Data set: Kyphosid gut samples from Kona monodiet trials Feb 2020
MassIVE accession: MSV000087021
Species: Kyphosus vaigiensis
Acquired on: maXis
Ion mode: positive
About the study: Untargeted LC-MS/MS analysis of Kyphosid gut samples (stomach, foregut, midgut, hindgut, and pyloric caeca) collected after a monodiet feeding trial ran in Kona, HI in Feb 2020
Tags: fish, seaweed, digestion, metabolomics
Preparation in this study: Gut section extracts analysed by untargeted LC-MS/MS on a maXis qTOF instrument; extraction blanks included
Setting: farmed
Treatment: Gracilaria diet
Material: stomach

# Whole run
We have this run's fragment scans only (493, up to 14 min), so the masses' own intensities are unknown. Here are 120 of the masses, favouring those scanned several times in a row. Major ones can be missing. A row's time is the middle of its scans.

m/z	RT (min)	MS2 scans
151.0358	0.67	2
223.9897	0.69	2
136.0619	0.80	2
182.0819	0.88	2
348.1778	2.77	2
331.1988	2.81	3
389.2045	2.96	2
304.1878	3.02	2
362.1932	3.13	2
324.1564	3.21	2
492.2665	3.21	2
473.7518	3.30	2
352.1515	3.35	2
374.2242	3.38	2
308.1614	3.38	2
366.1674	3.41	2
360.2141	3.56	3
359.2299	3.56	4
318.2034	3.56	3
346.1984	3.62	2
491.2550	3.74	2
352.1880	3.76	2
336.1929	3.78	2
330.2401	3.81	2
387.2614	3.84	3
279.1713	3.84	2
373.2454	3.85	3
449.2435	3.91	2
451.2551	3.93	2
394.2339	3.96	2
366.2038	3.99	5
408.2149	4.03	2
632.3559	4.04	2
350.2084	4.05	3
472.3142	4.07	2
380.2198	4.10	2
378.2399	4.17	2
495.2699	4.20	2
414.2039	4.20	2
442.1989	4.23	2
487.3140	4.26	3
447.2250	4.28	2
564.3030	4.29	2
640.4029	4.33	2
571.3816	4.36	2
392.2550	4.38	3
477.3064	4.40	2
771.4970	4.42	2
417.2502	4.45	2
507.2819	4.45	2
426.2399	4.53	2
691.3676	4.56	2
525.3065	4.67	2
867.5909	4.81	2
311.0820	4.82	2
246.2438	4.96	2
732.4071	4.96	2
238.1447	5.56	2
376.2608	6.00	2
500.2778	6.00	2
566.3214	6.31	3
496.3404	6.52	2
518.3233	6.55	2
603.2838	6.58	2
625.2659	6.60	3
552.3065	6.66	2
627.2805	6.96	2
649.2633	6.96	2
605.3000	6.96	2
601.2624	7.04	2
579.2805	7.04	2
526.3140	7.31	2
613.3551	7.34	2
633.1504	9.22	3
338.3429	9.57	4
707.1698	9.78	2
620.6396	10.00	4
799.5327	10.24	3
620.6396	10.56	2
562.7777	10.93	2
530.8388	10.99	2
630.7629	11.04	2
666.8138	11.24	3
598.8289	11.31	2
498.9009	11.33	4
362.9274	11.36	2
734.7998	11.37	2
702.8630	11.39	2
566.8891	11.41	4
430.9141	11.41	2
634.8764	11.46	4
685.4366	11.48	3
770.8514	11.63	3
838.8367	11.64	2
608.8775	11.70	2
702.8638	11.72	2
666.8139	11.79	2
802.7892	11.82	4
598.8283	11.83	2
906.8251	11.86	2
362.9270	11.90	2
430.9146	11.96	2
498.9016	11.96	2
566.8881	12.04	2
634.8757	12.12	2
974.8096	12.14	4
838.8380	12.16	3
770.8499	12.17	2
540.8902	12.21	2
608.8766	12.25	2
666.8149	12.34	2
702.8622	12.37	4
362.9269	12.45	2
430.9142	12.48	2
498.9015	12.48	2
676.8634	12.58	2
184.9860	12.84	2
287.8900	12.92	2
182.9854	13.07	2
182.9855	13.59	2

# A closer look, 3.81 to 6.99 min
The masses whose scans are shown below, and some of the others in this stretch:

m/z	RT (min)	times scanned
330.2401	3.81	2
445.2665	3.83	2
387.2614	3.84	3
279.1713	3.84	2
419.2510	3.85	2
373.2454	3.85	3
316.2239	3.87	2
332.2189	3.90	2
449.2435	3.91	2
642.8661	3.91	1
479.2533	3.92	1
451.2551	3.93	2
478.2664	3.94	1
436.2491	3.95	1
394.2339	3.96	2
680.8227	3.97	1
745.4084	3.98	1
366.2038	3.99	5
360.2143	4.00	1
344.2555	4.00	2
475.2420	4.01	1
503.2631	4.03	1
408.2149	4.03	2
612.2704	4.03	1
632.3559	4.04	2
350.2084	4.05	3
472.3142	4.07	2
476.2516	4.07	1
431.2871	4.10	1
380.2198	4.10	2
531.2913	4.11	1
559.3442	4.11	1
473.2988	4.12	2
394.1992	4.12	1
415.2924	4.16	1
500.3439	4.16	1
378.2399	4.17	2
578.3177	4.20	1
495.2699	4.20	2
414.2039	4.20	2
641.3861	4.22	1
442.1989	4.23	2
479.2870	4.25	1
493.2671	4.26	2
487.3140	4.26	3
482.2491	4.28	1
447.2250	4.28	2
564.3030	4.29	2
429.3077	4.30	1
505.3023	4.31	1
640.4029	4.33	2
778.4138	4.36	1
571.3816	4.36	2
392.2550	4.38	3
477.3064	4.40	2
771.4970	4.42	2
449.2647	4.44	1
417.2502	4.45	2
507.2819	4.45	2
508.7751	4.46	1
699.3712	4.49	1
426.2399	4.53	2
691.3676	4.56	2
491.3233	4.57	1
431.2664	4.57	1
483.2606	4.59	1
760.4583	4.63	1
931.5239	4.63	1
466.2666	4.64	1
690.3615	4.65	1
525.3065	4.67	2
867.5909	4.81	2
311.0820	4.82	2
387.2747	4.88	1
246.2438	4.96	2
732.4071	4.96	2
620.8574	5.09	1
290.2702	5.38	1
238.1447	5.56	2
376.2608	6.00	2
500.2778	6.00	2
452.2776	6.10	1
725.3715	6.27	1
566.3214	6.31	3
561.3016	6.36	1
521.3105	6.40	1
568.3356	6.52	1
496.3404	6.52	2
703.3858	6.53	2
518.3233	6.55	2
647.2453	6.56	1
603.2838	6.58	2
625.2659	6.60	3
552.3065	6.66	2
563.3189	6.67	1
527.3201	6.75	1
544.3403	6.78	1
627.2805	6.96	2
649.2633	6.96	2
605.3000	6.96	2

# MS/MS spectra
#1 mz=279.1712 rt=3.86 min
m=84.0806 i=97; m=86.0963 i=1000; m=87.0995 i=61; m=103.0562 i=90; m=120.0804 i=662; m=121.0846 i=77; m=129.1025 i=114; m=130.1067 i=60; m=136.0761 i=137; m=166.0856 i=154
[M+H]+ of C15H22N2O3. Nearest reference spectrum H-Leu-Phe-OH, CC(C)CC(N)C(=O)NC(Cc1ccccc1)C(=O)O; the fit is partial, so an isomer is as likely.

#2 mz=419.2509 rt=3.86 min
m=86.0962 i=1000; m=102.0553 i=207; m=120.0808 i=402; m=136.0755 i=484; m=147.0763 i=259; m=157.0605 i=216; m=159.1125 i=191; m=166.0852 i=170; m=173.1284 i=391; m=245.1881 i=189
C18H35N4O7+; most likely C18H34N4O7 as [M+H]+. No structure assigned.

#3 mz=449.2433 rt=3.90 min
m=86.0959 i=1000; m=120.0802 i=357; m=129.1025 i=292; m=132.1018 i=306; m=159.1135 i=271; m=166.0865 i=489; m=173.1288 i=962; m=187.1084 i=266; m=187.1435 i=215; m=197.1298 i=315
By mass alone: 129.1025 C6H13N2O+, 86.0959 C5H12N+. No formula scored well. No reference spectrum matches.

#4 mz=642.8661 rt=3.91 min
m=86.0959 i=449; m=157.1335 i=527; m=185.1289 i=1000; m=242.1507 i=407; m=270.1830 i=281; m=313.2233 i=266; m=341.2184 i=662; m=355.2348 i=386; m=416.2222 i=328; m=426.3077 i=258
By mass alone: 86.0959 C5H12N+. No formula scored well. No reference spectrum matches.

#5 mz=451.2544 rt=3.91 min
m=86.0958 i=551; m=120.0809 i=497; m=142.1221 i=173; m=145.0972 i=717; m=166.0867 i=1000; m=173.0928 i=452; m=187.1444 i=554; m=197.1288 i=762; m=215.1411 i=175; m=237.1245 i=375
C22H35N4O6+; most likely C22H34N4O6 as [M+H]+. No structure assigned.
Candidates for C22H34N4O6 [M+H]+, with the chance of each:
  CC(C)CC(N)C(=O)NC(C(=O)NC(C)C(=O)NC(Cc1ccccc1)C(=O)O)C(C)O (in silico): 14%
  CCC(C)C(N)C(=O)NC(C(=O)NC(C)C(=O)NC(Cc1ccccc1)C(=O)O)C(C)O (in silico): 7%
  other: 79%

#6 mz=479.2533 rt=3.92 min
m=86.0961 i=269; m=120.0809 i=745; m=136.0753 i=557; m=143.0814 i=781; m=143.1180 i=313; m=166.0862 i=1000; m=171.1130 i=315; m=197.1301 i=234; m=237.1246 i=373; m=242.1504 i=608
By mass alone: 86.0961 C5H12N+. No formula scored well. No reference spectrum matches.

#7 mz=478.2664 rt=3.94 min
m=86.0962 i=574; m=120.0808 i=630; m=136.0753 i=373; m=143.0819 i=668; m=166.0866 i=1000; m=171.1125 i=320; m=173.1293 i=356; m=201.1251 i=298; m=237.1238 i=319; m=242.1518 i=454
C21H37N5NaO6+; most likely C21H37N5O6 as [M+Na]+. No structure assigned. This ion alone may not settle the call.

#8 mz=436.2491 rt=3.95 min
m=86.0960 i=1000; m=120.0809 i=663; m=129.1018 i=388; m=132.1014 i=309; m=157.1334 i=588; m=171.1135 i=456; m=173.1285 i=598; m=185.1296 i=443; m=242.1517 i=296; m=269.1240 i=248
By mass alone: 86.0960 C5H12N+. No formula scored well. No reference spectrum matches.

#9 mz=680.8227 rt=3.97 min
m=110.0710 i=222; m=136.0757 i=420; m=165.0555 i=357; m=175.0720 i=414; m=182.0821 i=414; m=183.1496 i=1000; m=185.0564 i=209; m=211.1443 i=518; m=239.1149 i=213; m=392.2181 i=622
No formula scored well. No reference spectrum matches.

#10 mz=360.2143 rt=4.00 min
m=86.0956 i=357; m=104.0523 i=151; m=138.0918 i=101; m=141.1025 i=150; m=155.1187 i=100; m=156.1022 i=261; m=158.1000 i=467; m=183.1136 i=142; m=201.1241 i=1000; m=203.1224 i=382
C16H30N3O6+; most likely C16H29N3O6 as [M+H]+. No structure assigned. Class: Polypeptides.

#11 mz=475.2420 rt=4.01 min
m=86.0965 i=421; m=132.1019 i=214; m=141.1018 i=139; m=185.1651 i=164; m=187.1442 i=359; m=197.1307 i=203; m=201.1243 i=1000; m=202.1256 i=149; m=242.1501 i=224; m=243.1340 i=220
Best ion formula, uncertain: C20H35N4O9+. The call may need more than this one scan.

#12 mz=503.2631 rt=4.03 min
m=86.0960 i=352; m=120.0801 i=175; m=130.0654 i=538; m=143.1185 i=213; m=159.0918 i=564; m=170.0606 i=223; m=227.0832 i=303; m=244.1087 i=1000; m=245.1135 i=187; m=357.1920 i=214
C24H35N6O6+; most likely C24H34N6O6 as [M+H]+. No structure assigned. Class: Polypeptides.
Candidates for C24H34N6O6 [M+H]+, with the chance of each:
  CC(C)CC(NC(=O)CNC(=O)C(N)Cc1c[nH]c2ccccc12)C(=O)NC(CCC(N)=O)C(=O)O (in silico): 11%
  CCC(C)C(NC(=O)CNC(=O)C(N)Cc1c[nH]c2ccccc12)C(=O)NC(CCC(N)=O)C(=O)O (in silico): 4%
  other: 85%

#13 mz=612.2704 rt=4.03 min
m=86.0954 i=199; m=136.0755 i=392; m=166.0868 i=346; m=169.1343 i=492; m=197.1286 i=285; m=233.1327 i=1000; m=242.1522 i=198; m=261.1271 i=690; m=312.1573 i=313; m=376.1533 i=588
C27H42N5O9S+; most likely C27H41N5O9S as [M+H]+. No structure assigned. Class: Carboxylic acids and derivatives.

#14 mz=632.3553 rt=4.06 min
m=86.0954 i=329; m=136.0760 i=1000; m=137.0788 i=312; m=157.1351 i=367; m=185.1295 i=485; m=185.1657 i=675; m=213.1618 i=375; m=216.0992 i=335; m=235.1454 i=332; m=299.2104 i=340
By mass alone: 136.0760 C8H10NO+, 86.0954 C5H12N+. No formula scored well. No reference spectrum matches.

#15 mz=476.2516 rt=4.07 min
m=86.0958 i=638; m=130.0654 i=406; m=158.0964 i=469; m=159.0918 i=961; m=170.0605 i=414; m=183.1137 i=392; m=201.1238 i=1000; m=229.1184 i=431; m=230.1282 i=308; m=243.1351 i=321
C23H34N5O6+; most likely C23H33N5O6 as [M+H]+. No structure assigned.

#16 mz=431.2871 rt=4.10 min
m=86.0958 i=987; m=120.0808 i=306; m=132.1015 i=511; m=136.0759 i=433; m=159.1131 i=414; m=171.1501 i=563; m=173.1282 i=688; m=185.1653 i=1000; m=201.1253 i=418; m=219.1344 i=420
C20H39N4O6+; most likely C20H38N4O6 as [M+H]+. No structure assigned. Class: Polypeptides.

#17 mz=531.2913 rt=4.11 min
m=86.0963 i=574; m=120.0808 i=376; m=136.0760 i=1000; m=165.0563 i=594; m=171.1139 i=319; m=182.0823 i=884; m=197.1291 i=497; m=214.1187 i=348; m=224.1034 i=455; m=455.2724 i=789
By mass alone: 136.0760 C8H10NO+, 86.0963 C5H12N+. No formula scored well. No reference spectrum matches.

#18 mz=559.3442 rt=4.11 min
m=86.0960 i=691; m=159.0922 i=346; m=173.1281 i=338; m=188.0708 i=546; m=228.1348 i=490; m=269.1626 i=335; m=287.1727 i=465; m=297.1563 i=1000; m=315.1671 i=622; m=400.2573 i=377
C25H47N6O8+; most likely C25H46N6O8 as [M+H]+. No structure assigned.

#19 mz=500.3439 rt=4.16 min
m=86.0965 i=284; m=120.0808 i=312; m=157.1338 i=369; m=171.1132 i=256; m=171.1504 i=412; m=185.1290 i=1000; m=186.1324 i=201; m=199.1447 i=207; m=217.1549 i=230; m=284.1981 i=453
By mass alone: 157.1338 C8H17N2O+, 86.0965 C5H12N+. No formula scored well. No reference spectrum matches.

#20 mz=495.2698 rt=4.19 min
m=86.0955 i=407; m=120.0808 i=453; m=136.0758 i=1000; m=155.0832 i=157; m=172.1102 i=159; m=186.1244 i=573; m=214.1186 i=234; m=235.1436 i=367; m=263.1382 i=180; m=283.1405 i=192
By mass alone: 86.0955 C5H12N+. No formula scored well. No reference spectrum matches.

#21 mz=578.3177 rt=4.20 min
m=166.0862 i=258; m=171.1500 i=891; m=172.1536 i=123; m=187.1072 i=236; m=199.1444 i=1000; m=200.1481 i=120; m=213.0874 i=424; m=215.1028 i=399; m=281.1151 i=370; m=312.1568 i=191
By mass alone: 171.1500 C9H19N2O+. No formula scored well. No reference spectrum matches.

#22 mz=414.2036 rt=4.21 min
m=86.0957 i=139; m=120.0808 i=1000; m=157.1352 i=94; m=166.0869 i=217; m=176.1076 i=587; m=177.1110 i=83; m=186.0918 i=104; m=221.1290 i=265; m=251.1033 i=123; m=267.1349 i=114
Likely Phe-Thr-Phe, CC(O)C(NC(=O)C(N)Cc1ccccc1)C(=O)NC(Cc1ccccc1)C(=O)O or a close isomer (C22H27N3O5, [M+H]+). Class: Polypeptides.

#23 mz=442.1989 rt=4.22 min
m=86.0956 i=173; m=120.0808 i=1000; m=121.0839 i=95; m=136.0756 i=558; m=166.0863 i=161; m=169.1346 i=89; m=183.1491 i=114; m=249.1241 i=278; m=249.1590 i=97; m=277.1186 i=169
Tentatively Glu-Phe-Phe, NC(CCC(=O)O)C(=O)NC(Cc1ccccc1)C(=O)NC(Cc1ccccc1)C(=O)O or a related isomer (C23H27N3O6, [M+H]+).
Candidates for C23H27N3O6 [M+H]+, with the chance of each:
  Glu-Phe-Phe, NC(CCC(=O)O)C(=O)NC(Cc1ccccc1)C(=O)NC(Cc1ccccc1)C(=O)O: 9%
  Phe-Glu-Phe, NC(Cc1ccccc1)C(=O)NC(CCC(=O)O)C(=O)NC(Cc1ccccc1)C(=O)O: 5%
  other: 86%

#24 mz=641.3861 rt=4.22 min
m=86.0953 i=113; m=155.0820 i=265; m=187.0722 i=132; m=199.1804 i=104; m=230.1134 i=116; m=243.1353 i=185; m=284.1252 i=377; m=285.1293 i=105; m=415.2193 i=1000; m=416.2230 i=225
C30H53N6O9+; most likely C30H52N6O9 as [M+H]+. No structure assigned.

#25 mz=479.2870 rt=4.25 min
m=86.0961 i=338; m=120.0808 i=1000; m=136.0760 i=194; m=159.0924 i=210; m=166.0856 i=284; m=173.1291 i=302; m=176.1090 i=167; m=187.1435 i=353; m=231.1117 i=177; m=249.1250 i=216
Best ion formula, uncertain: C24H39N4O6+. A better scan would help confirm this.

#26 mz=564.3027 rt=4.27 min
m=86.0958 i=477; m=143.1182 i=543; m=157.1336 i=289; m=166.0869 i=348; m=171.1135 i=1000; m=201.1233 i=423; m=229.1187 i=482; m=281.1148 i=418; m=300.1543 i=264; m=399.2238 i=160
C27H42N5O8+; most likely C27H41N5O8 as [M+H]+. No structure assigned.

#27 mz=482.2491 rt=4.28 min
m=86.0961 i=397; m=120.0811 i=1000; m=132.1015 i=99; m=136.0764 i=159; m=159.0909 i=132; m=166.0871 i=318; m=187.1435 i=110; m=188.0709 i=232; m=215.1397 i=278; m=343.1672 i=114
By mass alone: 166.0871 C9H12NO2+, 159.0909 C10H11N2+, 136.0764 C8H10NO+, 86.0961 C5H12N+. No formula scored well. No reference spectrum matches.

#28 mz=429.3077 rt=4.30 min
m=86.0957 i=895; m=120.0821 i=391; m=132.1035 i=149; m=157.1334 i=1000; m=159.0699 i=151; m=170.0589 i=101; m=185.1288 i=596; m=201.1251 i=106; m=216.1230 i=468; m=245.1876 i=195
C21H41N4O5+; most likely C21H40N4O5 as [M+H]+. No structure assigned. Class: Polypeptides.
Candidates for C21H40N4O5 [M+H]+, with the chance of each:
  CC(C)CC(NC(=O)C(CC(C)C)NC(=O)C(CC(C)C)NC(=O)C(C)N)C(=O)O (in silico): 9%
  CCC(C)C(NC(=O)C(CC(C)C)NC(=O)C(CC(C)C)NC(=O)C(C)N)C(=O)O (in silico): 3%
  other: 88%

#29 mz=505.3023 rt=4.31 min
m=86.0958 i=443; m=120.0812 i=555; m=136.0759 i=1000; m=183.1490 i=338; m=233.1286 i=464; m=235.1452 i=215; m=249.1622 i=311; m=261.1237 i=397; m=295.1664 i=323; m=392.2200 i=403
By mass alone: 136.0759 C8H10NO+, 86.0958 C5H12N+. No formula scored well. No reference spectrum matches.

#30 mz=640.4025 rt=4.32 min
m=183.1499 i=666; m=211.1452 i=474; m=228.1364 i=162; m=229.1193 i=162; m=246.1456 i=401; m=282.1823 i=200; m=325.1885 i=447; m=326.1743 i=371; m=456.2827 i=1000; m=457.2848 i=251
C30H54N7O8+; most likely C30H53N7O8 as [M+H]+. No structure assigned. Class: Polypeptides.

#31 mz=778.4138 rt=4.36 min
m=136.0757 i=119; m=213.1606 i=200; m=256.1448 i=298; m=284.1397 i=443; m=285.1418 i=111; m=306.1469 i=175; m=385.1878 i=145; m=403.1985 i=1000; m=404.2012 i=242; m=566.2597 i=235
Tentatively CCC(C)C(N)C(=O)NC(C(=O)NC(Cc1ccc(O)cc1)C(=O)N1CCCC1C(=O)NC(Cc1c[nH]c2ccccc12)C(=O)NC(C(=O)O)C(C)O)C(C)C or a related isomer (C40H55N7O9, [M+H]+). Class: Polypeptides.
Candidates for C40H55N7O9 [M+H]+, with the chance of each:
  CCC(C)C(N)C(=O)NC(C(=O)NC(Cc1ccc(O)cc1)C(=O)N1CCCC1C(=O)NC(Cc1c[nH]c2ccccc12)C(=O)NC(C(=O)O)C(C)O)C(C)C: 23%
  other: 77%

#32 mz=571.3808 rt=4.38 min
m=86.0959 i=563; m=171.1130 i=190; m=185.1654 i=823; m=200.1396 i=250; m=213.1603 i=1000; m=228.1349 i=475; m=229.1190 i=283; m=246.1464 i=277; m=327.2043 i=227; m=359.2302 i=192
C27H51N6O7+; most likely C27H50N6O7 as [M+H]+. No structure assigned.

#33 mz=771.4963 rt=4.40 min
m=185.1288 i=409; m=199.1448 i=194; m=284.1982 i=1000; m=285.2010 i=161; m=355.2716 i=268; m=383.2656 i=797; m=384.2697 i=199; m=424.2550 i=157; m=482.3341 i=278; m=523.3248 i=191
Best ion formula, uncertain: C36H67N8O10+.

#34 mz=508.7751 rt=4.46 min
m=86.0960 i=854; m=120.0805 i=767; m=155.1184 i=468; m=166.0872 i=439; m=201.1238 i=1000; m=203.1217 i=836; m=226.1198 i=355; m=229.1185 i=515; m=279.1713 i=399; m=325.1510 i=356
By mass alone: 166.0872 C9H12NO2+, 155.1184 C8H15N2O+, 86.0960 C5H12N+. No formula scored well. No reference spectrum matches.

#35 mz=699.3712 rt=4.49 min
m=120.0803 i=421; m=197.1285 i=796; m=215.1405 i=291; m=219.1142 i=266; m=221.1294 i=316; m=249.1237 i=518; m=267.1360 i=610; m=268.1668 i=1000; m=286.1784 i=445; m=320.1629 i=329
C35H51N6O9+; most likely C35H50N6O9 as [M+H]+. No structure assigned.
Candidates for C35H50N6O9 [M+H]+, with the chance of each:
  CC(C)CC(N)C(=O)NC(C(=O)NC(C)C(=O)NC(Cc1ccccc1)C(=O)NC(C(=O)NC(Cc1ccccc1)C(=O)O)C(C)O)C(C)O (in silico): 19%
  CC(C)CC(NC(=O)C(NC(=O)C(C)N)C(C)O)C(=O)NC(Cc1ccccc1)C(=O)NC(C(=O)NC(Cc1ccccc1)C(=O)O)C(C)O (in silico): 3%
  other: 78%

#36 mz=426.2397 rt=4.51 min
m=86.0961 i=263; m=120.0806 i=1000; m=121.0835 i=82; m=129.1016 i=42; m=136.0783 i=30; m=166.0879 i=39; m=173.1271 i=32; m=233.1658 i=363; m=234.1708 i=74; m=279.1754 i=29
C24H32N3O4+; most likely C24H31N3O4 as [M+H]+. No structure assigned. Class: Polypeptides.
Candidates for C24H31N3O4 [M+H]+, with the chance of each:
  Phe-Leu-Phe, CC(C)CC(NC(=O)C(N)Cc1ccccc1)C(=O)NC(Cc1ccccc1)C(=O)O: 25%
  Leu-Phe-Phe, CC(C)CC(N)C(=O)NC(Cc1ccccc1)C(=O)NC(Cc1ccccc1)C(=O)O: 14%
  Phe-Phe-Leu, CC(C)CC(NC(=O)C(Cc1ccccc1)NC(=O)C(N)Cc1ccccc1)C(=O)O: 4%
  Phe-Ile-Phe, CCC(C)C(NC(=O)C(N)Cc1ccccc1)C(=O)NC(Cc1ccccc1)C(=O)O: 3%
  other: 54%

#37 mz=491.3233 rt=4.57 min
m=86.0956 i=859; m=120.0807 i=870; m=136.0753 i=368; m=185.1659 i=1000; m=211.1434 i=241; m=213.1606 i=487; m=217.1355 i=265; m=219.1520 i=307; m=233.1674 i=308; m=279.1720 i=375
C26H43N4O5+; most likely C26H42N4O5 as [M+H]+. No structure assigned. Class: Polypeptides.

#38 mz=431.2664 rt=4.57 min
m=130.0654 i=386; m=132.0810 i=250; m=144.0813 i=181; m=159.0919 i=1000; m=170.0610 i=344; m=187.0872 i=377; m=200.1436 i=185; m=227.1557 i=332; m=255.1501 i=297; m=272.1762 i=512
Tentatively CCC(C)C(NC(=O)C(N)Cc1c[nH]c2ccccc12)C(=O)NC(CC(C)C)C(=O)O or a related isomer (C23H34N4O4, [M+H]+).
Candidates for C23H34N4O4 [M+H]+, with the chance of each:
  CCC(C)C(NC(=O)C(N)Cc1c[nH]c2ccccc12)C(=O)NC(CC(C)C)C(=O)O: 13%
  CCC(C)C(NC(=O)C(CC(C)C)NC(=O)C(N)Cc1c[nH]c2ccccc12)C(=O)O: 11%
  CCC(C)C(NC(=O)C(NC(=O)C(N)Cc1c[nH]c2ccccc12)C(C)CC)C(=O)O: 9%
  CC(C)CC(NC(=O)C(CC(C)C)NC(=O)C(N)Cc1c[nH]c2ccccc12)C(=O)O: 9%
  other: 58%

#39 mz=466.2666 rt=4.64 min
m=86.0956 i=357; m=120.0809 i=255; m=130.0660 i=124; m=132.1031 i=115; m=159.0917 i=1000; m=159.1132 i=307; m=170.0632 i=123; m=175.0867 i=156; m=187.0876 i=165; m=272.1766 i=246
By mass alone: 159.0917 C10H11N2+, 130.0660 C9H8N+, 86.0956 C5H12N+. No formula scored well. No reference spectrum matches.

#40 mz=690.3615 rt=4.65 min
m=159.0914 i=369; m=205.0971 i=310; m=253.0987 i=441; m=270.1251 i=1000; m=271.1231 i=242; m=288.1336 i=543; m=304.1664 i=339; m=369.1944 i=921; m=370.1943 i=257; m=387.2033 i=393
By mass alone: 159.0914 C10H11N2+. No formula scored well. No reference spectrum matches.

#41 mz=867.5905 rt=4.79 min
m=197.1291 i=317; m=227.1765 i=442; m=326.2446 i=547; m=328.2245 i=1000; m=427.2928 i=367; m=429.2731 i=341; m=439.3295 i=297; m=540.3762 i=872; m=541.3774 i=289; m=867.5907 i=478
C43H79N8O10+; most likely C43H78N8O10 as [M+H]+. No structure assigned.

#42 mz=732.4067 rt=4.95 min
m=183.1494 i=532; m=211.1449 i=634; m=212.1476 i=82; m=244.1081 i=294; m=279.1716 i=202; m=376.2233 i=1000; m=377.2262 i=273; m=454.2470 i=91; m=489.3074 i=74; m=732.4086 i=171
C39H54N7O7+; most likely C39H53N7O7 as [M+H]+. No structure assigned.

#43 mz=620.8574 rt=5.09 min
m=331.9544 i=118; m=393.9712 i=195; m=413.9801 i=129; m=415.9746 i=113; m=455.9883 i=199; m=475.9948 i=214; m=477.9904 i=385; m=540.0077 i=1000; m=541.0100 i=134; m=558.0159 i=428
Reads as inorganic or metal-containing ion.

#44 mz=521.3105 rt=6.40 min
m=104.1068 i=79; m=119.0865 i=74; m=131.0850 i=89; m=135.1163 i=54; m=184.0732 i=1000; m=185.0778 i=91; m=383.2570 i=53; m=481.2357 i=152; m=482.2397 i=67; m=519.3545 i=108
By mass alone: 135.1163 C10H15+, 131.0850 C10H11+, 104.1068 C5H14NO+. No formula scored well. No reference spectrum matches.

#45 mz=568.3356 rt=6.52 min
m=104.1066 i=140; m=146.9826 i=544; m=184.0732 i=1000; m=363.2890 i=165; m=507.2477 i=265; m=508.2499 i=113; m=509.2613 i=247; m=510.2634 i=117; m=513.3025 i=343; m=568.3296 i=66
Neutral losses: C3H9N to 509.2613. Best ion formula, uncertain: C28H52NNaO7P+. Class: Glycerophospholipids.

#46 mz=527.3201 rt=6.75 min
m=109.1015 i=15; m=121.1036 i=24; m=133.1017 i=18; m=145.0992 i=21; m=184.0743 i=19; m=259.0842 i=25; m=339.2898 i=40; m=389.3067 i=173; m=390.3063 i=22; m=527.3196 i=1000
By mass alone: 133.1017 C10H13+, 109.1015 C8H13+. No formula scored well. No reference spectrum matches.

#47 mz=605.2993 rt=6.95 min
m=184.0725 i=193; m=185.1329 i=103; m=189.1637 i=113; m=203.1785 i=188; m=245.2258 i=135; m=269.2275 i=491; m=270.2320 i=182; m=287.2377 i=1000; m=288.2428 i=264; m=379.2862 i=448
No formula scored well. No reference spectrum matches.

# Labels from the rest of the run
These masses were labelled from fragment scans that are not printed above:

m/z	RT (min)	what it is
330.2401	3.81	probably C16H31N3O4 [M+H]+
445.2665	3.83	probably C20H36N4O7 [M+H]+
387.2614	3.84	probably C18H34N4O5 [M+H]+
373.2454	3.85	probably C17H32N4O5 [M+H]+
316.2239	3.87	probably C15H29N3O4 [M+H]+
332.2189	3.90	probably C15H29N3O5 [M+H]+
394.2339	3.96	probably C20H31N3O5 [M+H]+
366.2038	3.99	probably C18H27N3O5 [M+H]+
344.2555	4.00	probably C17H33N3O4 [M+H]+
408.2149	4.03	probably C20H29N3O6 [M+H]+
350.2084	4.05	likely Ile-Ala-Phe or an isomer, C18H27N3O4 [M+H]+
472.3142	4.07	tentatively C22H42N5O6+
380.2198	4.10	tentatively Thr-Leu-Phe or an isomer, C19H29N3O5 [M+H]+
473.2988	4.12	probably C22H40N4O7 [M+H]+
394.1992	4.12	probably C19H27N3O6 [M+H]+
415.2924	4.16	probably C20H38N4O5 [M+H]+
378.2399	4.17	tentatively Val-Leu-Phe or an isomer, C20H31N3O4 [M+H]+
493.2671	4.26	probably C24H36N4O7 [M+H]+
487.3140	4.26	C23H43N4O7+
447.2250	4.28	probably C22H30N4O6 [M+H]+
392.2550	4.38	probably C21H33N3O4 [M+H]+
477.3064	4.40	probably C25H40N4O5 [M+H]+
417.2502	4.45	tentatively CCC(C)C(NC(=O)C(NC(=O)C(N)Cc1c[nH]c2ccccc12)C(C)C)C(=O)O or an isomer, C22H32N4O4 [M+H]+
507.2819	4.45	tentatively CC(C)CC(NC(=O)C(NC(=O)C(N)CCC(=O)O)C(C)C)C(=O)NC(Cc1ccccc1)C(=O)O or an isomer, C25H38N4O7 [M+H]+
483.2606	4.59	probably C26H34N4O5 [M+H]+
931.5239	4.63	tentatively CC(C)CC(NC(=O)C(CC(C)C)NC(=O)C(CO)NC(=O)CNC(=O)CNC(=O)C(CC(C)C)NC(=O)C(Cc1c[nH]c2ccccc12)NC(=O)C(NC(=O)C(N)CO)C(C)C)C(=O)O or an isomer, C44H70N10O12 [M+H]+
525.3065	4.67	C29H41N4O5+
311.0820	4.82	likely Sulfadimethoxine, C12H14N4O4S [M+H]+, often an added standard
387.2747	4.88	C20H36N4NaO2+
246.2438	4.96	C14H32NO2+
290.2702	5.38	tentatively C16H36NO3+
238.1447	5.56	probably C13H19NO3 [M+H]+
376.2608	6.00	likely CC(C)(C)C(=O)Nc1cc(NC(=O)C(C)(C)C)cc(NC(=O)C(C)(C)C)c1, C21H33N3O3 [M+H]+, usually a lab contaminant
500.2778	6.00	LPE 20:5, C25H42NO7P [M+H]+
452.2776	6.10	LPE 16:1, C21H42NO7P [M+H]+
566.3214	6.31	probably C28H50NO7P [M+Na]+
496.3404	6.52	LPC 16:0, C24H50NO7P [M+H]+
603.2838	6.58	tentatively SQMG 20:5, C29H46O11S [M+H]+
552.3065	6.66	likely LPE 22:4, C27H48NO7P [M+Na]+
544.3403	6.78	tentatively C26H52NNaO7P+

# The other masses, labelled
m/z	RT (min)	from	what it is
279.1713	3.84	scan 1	tentatively H-Leu-Phe-OH or an isomer, C15H22N2O3 [M+H]+
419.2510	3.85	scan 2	probably C18H34N4O7 [M+H]+
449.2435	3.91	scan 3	no label
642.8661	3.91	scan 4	no label
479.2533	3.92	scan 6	no label
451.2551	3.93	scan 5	probably C22H34N4O6 [M+H]+
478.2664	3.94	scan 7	probably C21H37N5O6 [M+Na]+
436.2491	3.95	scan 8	no label
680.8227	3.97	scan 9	no label
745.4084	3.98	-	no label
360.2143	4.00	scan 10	probably C16H29N3O6 [M+H]+
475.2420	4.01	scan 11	tentatively C20H35N4O9+
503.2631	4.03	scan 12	probably C24H34N6O6 [M+H]+
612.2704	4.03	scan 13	probably C27H41N5O9S [M+H]+
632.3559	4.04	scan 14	no label
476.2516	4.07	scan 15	probably C23H33N5O6 [M+H]+
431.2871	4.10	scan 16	probably C20H38N4O6 [M+H]+
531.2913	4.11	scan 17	no label
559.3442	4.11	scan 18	probably C25H46N6O8 [M+H]+
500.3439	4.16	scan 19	no label
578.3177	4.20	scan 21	no label
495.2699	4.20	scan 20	no label
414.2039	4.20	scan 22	likely Phe-Thr-Phe or an isomer, C22H27N3O5 [M+H]+
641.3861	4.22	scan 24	probably C30H52N6O9 [M+H]+
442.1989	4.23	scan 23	tentatively Glu-Phe-Phe or an isomer, C23H27N3O6 [M+H]+
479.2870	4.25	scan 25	tentatively C24H39N4O6+
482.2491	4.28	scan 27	no label
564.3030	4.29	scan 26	probably C27H41N5O8 [M+H]+
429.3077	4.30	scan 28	probably C21H40N4O5 [M+H]+
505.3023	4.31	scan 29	no label
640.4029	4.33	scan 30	probably C30H53N7O8 [M+H]+
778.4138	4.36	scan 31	tentatively CCC(C)C(N)C(=O)NC(C(=O)NC(Cc1ccc(O)cc1)C(=O)N1CCCC1C(=O)NC(Cc1c[nH]c2ccccc12)C(=O)NC(C(=O)O)C(C)O)C(C)C or an isomer, C40H55N7O9 [M+H]+
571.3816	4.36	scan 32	probably C27H50N6O7 [M+H]+
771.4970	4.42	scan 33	tentatively C36H67N8O10+
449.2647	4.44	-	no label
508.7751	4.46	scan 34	no label
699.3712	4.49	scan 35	probably C35H50N6O9 [M+H]+
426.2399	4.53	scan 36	probably C24H31N3O4 [M+H]+
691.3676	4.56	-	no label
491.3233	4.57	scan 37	probably C26H42N4O5 [M+H]+
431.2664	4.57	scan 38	tentatively CCC(C)C(NC(=O)C(N)Cc1c[nH]c2ccccc12)C(=O)NC(CC(C)C)C(=O)O or an isomer, C23H34N4O4 [M+H]+
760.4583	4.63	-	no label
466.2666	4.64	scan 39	no label
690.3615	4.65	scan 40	no label
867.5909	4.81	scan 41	probably C43H78N8O10 [M+H]+
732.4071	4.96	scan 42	probably C39H53N7O7 [M+H]+
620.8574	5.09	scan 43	probably an inorganic or metal-containing ion
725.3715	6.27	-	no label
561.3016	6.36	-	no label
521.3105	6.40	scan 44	no label
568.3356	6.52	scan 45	tentatively C28H52NNaO7P+
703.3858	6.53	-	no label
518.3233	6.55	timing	probably [M+Na]+ of the molecule that gives 496.3404 (LPC 16:0)
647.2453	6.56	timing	probably [M+2Na-H]+ of the molecule that gives 603.2838 (tentatively SQMG 20:5)
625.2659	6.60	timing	probably [M+Na]+ of the molecule that gives 603.2838 (tentatively SQMG 20:5)
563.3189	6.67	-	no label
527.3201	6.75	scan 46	no label
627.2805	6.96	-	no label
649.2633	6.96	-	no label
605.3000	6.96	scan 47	no label

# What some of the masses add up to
- At 6.52 min, 2 masses probably come from one molecule, LPC 16:0 (C24H50NO7P): 496.3404 [M+H]+ and 518.3233 [M+Na]+.
- At 6.58 min, 3 masses probably come from one molecule, tentatively SQMG 20:5 (C29H46O11S): 603.2838 [M+H]+, 625.2659 [M+Na]+ and 647.2453 [M+2Na-H]+.